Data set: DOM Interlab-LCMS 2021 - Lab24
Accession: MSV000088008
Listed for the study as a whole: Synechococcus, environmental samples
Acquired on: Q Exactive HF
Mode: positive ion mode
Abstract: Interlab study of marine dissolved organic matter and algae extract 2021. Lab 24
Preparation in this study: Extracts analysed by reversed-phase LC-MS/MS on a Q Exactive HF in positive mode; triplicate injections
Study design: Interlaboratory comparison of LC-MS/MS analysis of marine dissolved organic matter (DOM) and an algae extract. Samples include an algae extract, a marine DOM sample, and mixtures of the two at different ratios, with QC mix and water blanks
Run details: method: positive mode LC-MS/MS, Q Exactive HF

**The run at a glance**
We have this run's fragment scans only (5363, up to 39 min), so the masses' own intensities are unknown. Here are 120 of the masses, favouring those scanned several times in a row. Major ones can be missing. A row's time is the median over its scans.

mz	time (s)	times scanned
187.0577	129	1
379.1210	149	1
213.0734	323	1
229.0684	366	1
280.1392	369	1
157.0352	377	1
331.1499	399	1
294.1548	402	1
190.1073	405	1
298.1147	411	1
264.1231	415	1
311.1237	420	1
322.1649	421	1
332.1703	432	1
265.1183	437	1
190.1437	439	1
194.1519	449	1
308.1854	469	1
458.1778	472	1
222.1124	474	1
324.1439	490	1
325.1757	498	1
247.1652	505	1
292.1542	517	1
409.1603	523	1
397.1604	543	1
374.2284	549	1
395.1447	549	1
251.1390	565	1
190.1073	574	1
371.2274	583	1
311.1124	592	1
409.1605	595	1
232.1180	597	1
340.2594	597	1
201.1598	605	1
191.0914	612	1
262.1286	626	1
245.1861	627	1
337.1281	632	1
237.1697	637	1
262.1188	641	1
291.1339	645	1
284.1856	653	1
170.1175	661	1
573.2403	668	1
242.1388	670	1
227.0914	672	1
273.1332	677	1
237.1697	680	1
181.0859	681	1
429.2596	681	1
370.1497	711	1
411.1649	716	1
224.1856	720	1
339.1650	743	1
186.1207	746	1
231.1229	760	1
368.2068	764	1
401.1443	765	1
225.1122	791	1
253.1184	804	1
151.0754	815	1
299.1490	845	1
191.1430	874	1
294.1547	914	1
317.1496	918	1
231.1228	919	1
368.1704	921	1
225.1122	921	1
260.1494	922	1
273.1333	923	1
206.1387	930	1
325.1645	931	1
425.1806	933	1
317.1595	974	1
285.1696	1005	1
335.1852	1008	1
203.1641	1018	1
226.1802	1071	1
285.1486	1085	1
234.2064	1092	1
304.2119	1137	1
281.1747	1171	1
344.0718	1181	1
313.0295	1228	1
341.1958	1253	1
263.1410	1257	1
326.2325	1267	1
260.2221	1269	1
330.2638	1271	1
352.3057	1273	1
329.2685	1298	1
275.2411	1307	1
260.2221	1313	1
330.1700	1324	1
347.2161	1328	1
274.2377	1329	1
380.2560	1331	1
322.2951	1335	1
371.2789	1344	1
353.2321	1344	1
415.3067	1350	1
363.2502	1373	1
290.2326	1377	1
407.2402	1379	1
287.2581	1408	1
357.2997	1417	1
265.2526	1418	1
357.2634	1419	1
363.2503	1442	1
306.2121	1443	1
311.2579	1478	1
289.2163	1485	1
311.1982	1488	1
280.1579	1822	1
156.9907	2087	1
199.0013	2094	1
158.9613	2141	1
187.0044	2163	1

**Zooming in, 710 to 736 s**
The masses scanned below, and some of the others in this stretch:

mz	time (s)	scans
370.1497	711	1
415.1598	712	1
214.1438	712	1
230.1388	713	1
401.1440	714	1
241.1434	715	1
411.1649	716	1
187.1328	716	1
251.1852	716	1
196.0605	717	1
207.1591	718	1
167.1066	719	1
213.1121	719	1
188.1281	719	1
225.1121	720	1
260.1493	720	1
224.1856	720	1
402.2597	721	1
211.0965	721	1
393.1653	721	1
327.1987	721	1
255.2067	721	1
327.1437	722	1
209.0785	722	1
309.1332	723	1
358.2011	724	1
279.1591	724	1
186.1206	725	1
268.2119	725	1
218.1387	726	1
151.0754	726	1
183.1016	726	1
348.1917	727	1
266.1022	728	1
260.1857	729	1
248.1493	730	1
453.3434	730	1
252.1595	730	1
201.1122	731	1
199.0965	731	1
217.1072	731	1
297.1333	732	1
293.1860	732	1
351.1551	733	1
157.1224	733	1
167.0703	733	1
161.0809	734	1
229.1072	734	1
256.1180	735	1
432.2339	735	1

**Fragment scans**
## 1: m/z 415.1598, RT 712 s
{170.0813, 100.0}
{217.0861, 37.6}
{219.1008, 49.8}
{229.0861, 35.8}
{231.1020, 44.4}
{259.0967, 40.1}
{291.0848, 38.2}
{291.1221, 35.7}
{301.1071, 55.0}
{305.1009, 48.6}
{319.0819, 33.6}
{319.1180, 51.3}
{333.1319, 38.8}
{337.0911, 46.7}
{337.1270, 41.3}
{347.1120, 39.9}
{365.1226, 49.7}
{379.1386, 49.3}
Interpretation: Ion C19H27O10+, likely [M+H]+ of C19H26O10; structure open.
Fragment ions: 217.0861 C13H13O3+; 219.1008 C13H15O3+; 231.1020 C14H15O3+; 291.1221 C16H19O5+; 301.1071 C17H17O5+; 319.0819 C16H15O7+; 319.1180 C17H19O6+; 337.0911 C16H17O8+; 347.1120 C18H19O7+; 365.1226 C18H21O8+; 379.1386 C19H23O8+

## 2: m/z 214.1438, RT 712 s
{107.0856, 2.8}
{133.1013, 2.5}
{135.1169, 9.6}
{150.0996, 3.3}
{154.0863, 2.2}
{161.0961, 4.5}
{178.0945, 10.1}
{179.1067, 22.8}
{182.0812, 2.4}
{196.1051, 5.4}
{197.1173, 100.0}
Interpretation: [M+NH4]+ of C11H16O3, probably Loliolide, CC1(C)CC(O)CC2(C)OC(=O)C=C12.
Fragment ions: 135.1169 C10H15+; 161.0961 C11H13O+; 179.1067 C11H15O2+; 197.1173 C11H17O3+
Possible structures for C11H16O3 [M+NH4]+ (probability): Loliolide, CC1(C)CC(O)CC2(C)OC(=O)C=C12: 0.76; 8-hydroxy-5,5-dimethyl-4-oxatricyclo[5.2.1.02,6]decan-3-one, CC1(C)OC(=O)C2C3CC(O)C(C3)C21: 0.07; other: 0.17

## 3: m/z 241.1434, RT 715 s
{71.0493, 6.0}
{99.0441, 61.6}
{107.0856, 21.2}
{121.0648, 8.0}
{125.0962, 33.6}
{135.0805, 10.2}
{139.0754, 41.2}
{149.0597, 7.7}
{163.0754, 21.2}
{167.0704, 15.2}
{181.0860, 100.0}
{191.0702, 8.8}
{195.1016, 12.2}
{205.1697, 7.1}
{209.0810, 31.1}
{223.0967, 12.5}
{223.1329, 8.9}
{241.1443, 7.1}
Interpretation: Ion C13H21O4+, likely [M+H]+ of C13H20O4; structure open.
Fragment ions: 71.0493 C4H7O+; 99.0441 C5H7O2+; 107.0856 C8H11+; 121.0648 C8H9O+; 125.0962 C8H13O+; 135.0805 C9H11O+; 139.0754 C8H11O2+; 163.0754 C10H11O2+; 167.0704 C9H11O3+; 181.0860 C10H13O3+; 195.1016 C11H15O3+; 223.1329 C13H19O3+; 241.1443 C13H21O4+ (precursor)

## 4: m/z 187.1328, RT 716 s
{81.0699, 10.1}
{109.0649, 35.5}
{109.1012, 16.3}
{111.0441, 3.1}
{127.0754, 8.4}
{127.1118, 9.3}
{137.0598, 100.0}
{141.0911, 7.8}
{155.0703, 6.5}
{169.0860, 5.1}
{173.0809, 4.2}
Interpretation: Ion C10H19O3+, likely [M+H]+ of C10H18O3; structure open. Much of the strong signal is not assigned to this ion.

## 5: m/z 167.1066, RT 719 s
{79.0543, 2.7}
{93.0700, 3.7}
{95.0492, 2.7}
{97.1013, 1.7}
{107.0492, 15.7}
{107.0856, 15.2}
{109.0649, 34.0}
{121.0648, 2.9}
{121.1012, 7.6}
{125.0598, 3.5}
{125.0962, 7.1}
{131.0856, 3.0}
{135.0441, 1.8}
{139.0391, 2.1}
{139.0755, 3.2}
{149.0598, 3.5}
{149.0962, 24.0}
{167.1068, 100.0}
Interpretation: Ion formula C10H15O2+; adduct and structure open.
Fragment ions: 79.0543 C6H7+; 93.0700 C7H9+; 95.0492 C6H7O+; 97.1013 C7H13+; 107.0492 C7H7O+; 107.0856 C8H11+; 109.0649 C7H9O+; 121.0648 C8H9O+; 121.1012 C9H13+; 125.0598 C7H9O2+; 125.0962 C8H13O+; 131.0856 C10H11+; 139.0755 C8H11O2+; 149.0962 C10H13O+; 167.1068 C10H15O2+ (precursor)

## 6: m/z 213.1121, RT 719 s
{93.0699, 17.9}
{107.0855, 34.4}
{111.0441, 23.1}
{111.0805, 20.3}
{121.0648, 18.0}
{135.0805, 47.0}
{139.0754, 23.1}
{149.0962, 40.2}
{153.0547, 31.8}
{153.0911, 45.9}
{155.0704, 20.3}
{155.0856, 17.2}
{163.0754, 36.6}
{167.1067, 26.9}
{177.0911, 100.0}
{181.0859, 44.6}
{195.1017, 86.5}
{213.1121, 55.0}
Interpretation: Ion formula C11H17O4+; adduct and structure open.
Fragment ions: 93.0699 C7H9+; 107.0855 C8H11+; 111.0441 C6H7O2+; 111.0805 C7H11O+; 121.0648 C8H9O+; 135.0805 C9H11O+; 139.0754 C8H11O2+; 149.0962 C10H13O+; 153.0547 C8H9O3+; 153.0911 C9H13O2+; 155.0704 C8H11O3+; 163.0754 C10H11O2+; 167.1067 C10H15O2+; 177.0911 C11H13O2+; 181.0859 C10H13O3+; 195.1017 C11H15O3+; 213.1121 C11H17O4+ (precursor)

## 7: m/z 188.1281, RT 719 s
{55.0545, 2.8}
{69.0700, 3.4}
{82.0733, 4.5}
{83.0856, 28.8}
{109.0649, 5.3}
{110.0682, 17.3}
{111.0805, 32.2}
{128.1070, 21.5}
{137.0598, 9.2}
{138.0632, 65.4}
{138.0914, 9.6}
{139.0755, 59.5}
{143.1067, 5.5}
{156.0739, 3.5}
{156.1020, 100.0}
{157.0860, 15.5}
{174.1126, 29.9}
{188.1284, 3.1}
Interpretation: Ion formula C9H18NO3+; adduct and structure open.
Fragment ions: 83.0856 C6H11+; 109.0649 C7H9O+; 111.0805 C7H11O+; 128.1070 C7H14NO+; 138.0914 C8H12NO+; 139.0755 C8H11O2+; 143.1067 C8H15O2+; 156.1020 C8H14NO2+; 157.0860 C8H13O3+; 174.1126 C8H16NO3+; 188.1284 C9H18NO3+ (precursor)
Possible structures for C9H17NO3 [M+H]+ (probability): methyl 8-amino-8-oxooctanoate, COC(=O)CCCCCCC(N)=O: 0.15; other: 0.85

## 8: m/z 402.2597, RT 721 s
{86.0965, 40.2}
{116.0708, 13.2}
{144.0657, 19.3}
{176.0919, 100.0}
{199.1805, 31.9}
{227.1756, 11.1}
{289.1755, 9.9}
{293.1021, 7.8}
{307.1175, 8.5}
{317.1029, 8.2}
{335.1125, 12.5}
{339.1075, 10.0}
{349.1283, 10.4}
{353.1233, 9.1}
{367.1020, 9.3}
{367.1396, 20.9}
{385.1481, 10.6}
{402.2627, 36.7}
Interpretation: Mass differences fit C8H13NO5 to 199.1805. Fragments with one fitting formula: 144.0657 C6H10NO3+, 116.0708 C5H10NO2+, 86.0965 C5H12N+. Commonly read as 86.0965 (leucine or isoleucine immonium), though other structures fit. Ranked ion formulas (unconfirmed): C19H36N3O6+ 0.22. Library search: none.

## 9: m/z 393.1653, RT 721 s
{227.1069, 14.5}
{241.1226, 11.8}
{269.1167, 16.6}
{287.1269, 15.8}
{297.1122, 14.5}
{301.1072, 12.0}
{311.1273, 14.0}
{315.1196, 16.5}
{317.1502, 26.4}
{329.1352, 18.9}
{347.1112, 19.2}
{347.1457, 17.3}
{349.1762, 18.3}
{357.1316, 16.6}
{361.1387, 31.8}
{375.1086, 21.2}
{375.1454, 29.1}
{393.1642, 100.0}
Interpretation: Mass differences fit CH4O to 361.1387, CO2 to 349.1762, C6H6 to 315.1196. Formula: undetermined. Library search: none.

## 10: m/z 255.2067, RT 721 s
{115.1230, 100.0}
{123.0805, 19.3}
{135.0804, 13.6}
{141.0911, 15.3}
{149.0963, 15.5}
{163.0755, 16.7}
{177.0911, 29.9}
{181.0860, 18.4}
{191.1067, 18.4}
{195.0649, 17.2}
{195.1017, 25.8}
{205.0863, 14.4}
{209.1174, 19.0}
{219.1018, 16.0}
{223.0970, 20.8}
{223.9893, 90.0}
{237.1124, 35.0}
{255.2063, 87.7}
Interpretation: Fragments with one fitting formula: 141.0911 C8H13O2+, 123.0805 C8H11O+, 115.1230 C6H15N2+. Formula: undetermined. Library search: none.

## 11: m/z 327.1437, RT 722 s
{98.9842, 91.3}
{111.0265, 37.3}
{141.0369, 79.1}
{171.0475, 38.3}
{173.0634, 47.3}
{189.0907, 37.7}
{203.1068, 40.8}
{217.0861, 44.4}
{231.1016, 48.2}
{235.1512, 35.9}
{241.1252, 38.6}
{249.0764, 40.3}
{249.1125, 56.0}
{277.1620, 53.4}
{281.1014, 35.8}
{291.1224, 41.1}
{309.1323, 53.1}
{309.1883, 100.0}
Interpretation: Ion formula C16H23O7+; adduct and structure open. Another ion of the same compound would help confirm this.

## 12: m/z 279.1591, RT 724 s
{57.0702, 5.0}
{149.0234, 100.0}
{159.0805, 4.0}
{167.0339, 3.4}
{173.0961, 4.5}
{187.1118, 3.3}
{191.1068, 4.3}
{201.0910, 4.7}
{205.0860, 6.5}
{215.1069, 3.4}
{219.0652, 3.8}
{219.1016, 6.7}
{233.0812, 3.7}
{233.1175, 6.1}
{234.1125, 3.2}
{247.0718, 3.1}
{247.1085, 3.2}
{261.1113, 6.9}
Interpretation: Likely Dibutyl phthalate, CCCCOC(=O)c1ccccc1C(=O)OCCCC or a close isomer (C16H22O4, [M+H]+). Likely class: Benzene and substituted derivatives.
Fragment ions: 57.0702 C4H9+; 149.0234 C8H5O3+; 173.0961 C12H13O+; 191.1068 C12H15O2+; 201.0910 C13H13O2+; 205.0860 C12H13O3+; 219.1016 C13H15O3+; 233.1175 C14H17O3+

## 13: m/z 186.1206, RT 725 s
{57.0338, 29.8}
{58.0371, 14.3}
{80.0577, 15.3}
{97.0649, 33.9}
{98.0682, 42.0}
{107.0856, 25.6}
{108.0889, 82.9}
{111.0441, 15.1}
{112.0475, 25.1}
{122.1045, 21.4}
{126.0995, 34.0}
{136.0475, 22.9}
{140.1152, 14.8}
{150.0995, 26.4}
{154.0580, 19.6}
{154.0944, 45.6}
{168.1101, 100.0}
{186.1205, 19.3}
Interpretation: Ion formula C10H17O3+; adduct and structure open. The selected precursor is its M+1 isotope peak.

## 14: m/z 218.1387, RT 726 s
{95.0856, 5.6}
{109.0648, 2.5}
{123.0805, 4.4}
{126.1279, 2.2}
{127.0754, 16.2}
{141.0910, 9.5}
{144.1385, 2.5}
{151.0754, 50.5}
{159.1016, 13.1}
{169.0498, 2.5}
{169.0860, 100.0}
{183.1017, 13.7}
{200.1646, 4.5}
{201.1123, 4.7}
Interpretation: Ion formula C10H20NO4+; adduct and structure open.
Fragment ions: 95.0856 C7H11+; 123.0805 C8H11O+; 127.0754 C7H11O2+; 141.0910 C8H13O2+; 151.0754 C9H11O2+; 159.1016 C8H15O3+; 169.0860 C9H13O3+; 183.1017 C10H15O3+; 201.1123 C10H17O4+

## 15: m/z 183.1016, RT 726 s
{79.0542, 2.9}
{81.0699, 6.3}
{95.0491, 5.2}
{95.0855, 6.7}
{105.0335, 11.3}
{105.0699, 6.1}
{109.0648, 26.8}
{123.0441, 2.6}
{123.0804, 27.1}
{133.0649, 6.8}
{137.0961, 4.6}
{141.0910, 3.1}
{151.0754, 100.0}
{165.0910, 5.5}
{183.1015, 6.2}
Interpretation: Ion formula C10H15O3+; adduct and structure open.
Fragment ions: 81.0699 C6H9+; 95.0491 C6H7O+; 95.0855 C7H11+; 105.0335 C7H5O+; 105.0699 C8H9+; 109.0648 C7H9O+; 123.0804 C8H11O+; 133.0649 C9H9O+; 137.0961 C9H13O+; 151.0754 C9H11O2+; 165.0910 C10H13O2+; 183.1015 C10H15O3+ (precursor)

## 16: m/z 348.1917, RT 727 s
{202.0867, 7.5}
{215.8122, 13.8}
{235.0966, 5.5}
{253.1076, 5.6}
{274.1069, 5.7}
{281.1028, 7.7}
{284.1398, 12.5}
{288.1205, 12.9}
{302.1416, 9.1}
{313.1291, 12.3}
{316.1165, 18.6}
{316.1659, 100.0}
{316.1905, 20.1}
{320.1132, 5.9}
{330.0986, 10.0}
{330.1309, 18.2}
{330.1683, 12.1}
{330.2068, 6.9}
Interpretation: Likely metal adduct ion.

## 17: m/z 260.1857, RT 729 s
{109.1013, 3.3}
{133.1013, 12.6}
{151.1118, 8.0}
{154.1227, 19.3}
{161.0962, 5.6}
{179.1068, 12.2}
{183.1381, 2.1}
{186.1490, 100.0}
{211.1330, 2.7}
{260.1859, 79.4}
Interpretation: Ion formula C13H26NO4+; adduct and structure open.
Fragment ions: 133.1013 C10H13+; 151.1118 C10H15O+; 154.1227 C9H16NO+; 161.0962 C11H13O+; 179.1068 C11H15O2+; 186.1490 C10H20NO2+; 260.1859 C13H26NO4+ (precursor)

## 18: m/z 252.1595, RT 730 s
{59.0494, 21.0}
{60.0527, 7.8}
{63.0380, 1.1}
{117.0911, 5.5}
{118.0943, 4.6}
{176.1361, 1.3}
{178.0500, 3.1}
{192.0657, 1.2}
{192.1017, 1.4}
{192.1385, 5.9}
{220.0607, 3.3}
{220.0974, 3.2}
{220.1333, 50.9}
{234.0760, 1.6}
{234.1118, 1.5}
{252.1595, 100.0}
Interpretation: Ion C14H22NO3+, likely [M+H]+ of C14H21NO3; structure open.
Fragment ions: 59.0494 C3H7O+; 117.0911 C6H13O2+; 192.1385 C12H18NO+; 220.1333 C13H18NO2+; 252.1595 C14H22NO3+ (precursor)

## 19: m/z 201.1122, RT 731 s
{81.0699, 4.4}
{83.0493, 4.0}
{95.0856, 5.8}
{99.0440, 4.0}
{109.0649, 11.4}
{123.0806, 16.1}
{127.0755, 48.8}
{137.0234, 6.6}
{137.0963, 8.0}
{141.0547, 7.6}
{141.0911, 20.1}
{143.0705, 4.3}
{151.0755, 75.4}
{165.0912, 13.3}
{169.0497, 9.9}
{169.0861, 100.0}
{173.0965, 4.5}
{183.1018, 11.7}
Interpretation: Ion formula C10H17O4+; adduct and structure open.
Fragment ions: 81.0699 C6H9+; 83.0493 C5H7O+; 95.0856 C7H11+; 109.0649 C7H9O+; 123.0806 C8H11O+; 127.0755 C7H11O2+; 137.0963 C9H13O+; 141.0547 C7H9O3+; 141.0911 C8H13O2+; 143.0705 C7H11O3+; 151.0755 C9H11O2+; 165.0912 C10H13O2+; 169.0861 C9H13O3+; 183.1018 C10H15O3+

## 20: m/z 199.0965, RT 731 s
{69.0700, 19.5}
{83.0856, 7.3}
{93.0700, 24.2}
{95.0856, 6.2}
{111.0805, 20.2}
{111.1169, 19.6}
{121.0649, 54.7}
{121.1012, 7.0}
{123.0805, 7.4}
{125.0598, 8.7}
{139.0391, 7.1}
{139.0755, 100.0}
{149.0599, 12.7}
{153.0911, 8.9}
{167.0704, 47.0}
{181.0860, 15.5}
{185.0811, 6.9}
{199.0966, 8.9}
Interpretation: Ion formula C10H15O4+; adduct and structure open.
Fragment ions: 69.0700 C5H9+; 83.0856 C6H11+; 93.0700 C7H9+; 95.0856 C7H11+; 111.0805 C7H11O+; 111.1169 C8H15+; 121.0649 C8H9O+; 121.1012 C9H13+; 123.0805 C8H11O+; 125.0598 C7H9O2+; 139.0391 C7H7O3+; 139.0755 C8H11O2+; 149.0599 C9H9O2+; 153.0911 C9H13O2+; 167.0704 C9H11O3+; 181.0860 C10H13O3+; 185.0811 C9H13O4+; 199.0966 C10H15O4+ (precursor)

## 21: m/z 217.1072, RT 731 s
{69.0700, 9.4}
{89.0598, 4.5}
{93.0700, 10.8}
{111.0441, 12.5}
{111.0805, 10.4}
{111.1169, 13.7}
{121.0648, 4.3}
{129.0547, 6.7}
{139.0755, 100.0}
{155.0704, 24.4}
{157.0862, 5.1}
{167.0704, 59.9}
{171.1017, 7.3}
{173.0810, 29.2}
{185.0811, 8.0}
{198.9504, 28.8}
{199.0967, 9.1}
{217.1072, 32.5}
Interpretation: Ion C10H17O5+, likely [M+H]+ of C10H16O5; structure open.
Fragment ions: 69.0700 C5H9+; 89.0598 C4H9O2+; 93.0700 C7H9+; 111.0441 C6H7O2+; 111.0805 C7H11O+; 111.1169 C8H15+; 121.0648 C8H9O+; 129.0547 C6H9O3+; 139.0755 C8H11O2+; 155.0704 C8H11O3+; 157.0862 C8H13O3+; 167.0704 C9H11O3+; 171.1017 C9H15O3+; 173.0810 C8H13O4+; 185.0811 C9H13O4+; 199.0967 C10H15O4+; 217.1072 C10H17O5+ (precursor)

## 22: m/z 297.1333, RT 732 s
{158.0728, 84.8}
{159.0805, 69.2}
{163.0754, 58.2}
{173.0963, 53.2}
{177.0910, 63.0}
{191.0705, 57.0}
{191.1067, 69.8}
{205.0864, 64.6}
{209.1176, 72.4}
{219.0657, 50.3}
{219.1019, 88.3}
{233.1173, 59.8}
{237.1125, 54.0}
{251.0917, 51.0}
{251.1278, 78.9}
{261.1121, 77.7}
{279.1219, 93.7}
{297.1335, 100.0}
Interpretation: Ion C15H21O6+, likely [M+H]+ of C15H20O6; structure open.
Fragment ions: 158.0728 C11H10O+•; 159.0805 C11H11O+; 163.0754 C10H11O2+; 173.0963 C12H13O+; 177.0910 C11H13O2+; 191.0705 C11H11O3+; 191.1067 C12H15O2+; 205.0864 C12H13O3+; 209.1176 C12H17O3+; 219.0657 C12H11O4+; 219.1019 C13H15O3+; 233.1173 C14H17O3+; 237.1125 C13H17O4+; 251.0917 C13H15O5+; 251.1278 C14H19O4+; 261.1121 C15H17O4+; 297.1335 C15H21O6+ (precursor)

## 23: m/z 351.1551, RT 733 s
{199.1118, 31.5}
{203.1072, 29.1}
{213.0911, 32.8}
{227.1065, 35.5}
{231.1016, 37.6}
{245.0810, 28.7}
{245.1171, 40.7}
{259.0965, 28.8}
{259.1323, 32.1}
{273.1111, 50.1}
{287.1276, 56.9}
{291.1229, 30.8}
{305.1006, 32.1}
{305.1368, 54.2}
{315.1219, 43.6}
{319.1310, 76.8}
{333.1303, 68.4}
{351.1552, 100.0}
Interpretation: Best ion formula, uncertain: C17H23N2O6+. The call may need more than this one scan.
Fragment ions: 199.1118 C14H15O+; 203.1072 C13H15O2+; 213.0911 C14H13O2+; 227.1065 C15H15O2+; 231.1016 C14H15O3+; 245.0810 C14H13O4+; 245.1171 C15H17O3+; 259.0965 C15H15O4+; 259.1323 C16H19O3+; 291.1229 C16H19O5+; 351.1552 C17H23N2O6+ (precursor)

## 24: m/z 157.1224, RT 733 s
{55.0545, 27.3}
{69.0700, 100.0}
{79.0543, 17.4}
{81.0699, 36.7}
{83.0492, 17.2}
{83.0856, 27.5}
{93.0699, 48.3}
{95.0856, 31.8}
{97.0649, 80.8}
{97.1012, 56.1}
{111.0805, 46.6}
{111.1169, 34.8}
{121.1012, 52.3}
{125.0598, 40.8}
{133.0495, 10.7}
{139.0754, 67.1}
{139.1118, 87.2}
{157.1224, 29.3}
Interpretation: Ion C9H17O2+, likely [M+H]+ of C9H16O2; structure open.
Fragment ions: 55.0545 C4H7+; 69.0700 C5H9+; 79.0543 C6H7+; 81.0699 C6H9+; 83.0492 C5H7O+; 83.0856 C6H11+; 93.0699 C7H9+; 95.0856 C7H11+; 97.0649 C6H9O+; 97.1012 C7H13+; 111.0805 C7H11O+; 111.1169 C8H15+; 121.1012 C9H13+; 139.1118 C9H15O+; 157.1224 C9H17O2+ (precursor)

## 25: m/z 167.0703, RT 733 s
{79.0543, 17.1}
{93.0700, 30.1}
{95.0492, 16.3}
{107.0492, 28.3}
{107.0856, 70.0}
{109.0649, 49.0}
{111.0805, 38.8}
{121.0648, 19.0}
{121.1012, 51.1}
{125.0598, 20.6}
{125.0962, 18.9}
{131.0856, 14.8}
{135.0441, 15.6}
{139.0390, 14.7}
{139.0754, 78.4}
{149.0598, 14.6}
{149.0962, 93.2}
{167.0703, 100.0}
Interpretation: Ion C9H11O3+, likely [M+H]+ of C9H10O3; structure open.
Fragment ions: 79.0543 C6H7+; 93.0700 C7H9+; 95.0492 C6H7O+; 107.0492 C7H7O+; 109.0649 C7H9O+; 111.0805 C7H11O+; 121.0648 C8H9O+; 125.0598 C7H9O2+; 135.0441 C8H7O2+; 139.0390 C7H7O3+; 139.0754 C8H11O2+; 149.0598 C9H9O2+; 167.0703 C9H11O3+ (precursor)
Possible structures for C9H10O3 [M+H]+ (probability): 3-phenyllactic acid, O=C(O)C(O)Cc1ccccc1: 0.05; COC(C(=O)O)c1ccccc1: 0.05; other: 0.90

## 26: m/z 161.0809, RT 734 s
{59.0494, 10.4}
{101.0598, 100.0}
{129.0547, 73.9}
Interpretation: Ion C7H13O4+, likely [M+H]+ of C7H12O4; structure open.
Fragment ions: 59.0494 C3H7O+; 101.0598 C5H9O2+; 129.0547 C6H9O3+
Possible structures for C7H12O4 [M+H]+ (probability): Dimethyl glutarate, COC(=O)CCCC(=O)OC: 0.37; Methyl hexanedioate, COC(=O)CCCCC(=O)O: 0.04; dimethyl 2-methylbutanedioate, COC(=O)CC(C)C(=O)OC: 0.03; other: 0.56

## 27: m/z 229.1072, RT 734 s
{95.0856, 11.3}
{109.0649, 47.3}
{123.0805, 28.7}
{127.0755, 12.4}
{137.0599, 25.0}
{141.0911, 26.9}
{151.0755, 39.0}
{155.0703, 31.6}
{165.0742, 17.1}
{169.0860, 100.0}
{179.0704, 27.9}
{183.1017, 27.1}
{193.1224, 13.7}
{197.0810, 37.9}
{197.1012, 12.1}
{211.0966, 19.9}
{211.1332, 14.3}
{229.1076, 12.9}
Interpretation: Ion C11H17O5+, likely [M+H]+ of C11H16O5; structure open.
Fragment ions: 95.0856 C7H11+; 109.0649 C7H9O+; 123.0805 C8H11O+; 127.0755 C7H11O2+; 137.0599 C8H9O2+; 141.0911 C8H13O2+; 151.0755 C9H11O2+; 155.0703 C8H11O3+; 169.0860 C9H13O3+; 179.0704 C10H11O3+; 183.1017 C10H15O3+; 197.0810 C10H13O4+; 211.0966 C11H15O4+; 229.1076 C11H17O5+ (precursor)

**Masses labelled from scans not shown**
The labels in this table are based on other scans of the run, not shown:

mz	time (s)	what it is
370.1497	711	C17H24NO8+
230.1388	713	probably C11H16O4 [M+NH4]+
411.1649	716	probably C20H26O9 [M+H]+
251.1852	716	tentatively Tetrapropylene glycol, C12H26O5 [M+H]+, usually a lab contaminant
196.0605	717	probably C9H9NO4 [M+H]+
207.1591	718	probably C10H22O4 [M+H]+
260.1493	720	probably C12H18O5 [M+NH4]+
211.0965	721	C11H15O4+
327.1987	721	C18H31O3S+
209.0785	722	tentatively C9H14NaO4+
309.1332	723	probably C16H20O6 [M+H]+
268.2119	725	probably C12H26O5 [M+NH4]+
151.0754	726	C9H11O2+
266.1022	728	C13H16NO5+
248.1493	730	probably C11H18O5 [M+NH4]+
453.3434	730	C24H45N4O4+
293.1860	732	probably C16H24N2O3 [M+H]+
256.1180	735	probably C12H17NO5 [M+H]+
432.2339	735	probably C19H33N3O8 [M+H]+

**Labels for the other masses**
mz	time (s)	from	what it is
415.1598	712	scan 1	probably C19H26O10 [M+H]+
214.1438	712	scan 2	likely Loliolide, C11H16O3 [M+NH4]+
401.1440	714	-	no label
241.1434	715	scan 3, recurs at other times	probably C13H20O4 [M+H]+ (perhaps background, or a peak's tail)
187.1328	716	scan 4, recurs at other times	probably C10H18O3 [M+H]+ (the spectrum may be mixed) (perhaps background, or a peak's tail)
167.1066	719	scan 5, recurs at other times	C10H15O2+ (perhaps background, or a peak's tail)
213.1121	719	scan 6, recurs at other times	C11H17O4+ (perhaps background, or a peak's tail)
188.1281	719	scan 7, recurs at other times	C9H18NO3+ (perhaps background, or a peak's tail)
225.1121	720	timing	probably [M+H-H2O]+ of the molecule that gives 260.1493 (C12H18O5)
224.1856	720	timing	probably [M+NH4]+ of the molecule that gives 207.1591 (C10H22O4)
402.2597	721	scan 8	no label
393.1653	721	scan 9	no label
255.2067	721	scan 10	no label
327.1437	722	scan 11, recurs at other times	probably C16H23O7+ (perhaps background, or a peak's tail)
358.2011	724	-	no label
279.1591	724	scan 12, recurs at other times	likely Dibutyl phthalate or an isomer, C16H22O4 [M+H]+, usually a lab contaminant (perhaps background, or a peak's tail)
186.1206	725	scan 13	perhaps an isotope peak of C10H17O3+
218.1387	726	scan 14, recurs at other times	C10H20NO4+ (perhaps background, or a peak's tail)
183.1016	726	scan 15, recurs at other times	C10H15O3+ (perhaps background, or a peak's tail)
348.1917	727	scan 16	probably a metal adduct ion
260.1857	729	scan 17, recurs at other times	C13H26NO4+ (perhaps background, or a peak's tail)
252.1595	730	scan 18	probably C14H21NO3 [M+H]+
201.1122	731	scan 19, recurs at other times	C10H17O4+ (perhaps background, or a peak's tail)
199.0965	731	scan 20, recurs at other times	C10H15O4+ (perhaps background, or a peak's tail)
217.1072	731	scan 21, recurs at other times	probably C10H16O5 [M+H]+ (perhaps background, or a peak's tail)
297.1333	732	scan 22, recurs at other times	probably C15H20O6 [M+H]+ (perhaps background, or a peak's tail)
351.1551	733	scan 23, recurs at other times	tentatively C17H23N2O6+ (perhaps background, or a peak's tail)
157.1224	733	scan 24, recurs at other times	probably C9H16O2 [M+H]+ (perhaps background, or a peak's tail)
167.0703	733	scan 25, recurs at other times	probably C9H10O3 [M+H]+ (perhaps background, or a peak's tail)
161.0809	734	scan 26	probably C7H12O4 [M+H]+
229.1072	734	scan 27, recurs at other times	probably C11H16O5 [M+H]+ (perhaps background, or a peak's tail)

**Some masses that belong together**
- At 718 s, 2 masses probably come from one molecule, C10H22O4: 207.1591 [M+H]+ and 224.1856 [M+NH4]+.
- At 720 s, 2 masses probably come from one molecule, C12H18O5: 260.1493 [M+NH4]+ and 225.1121 [M+H-H2O]+.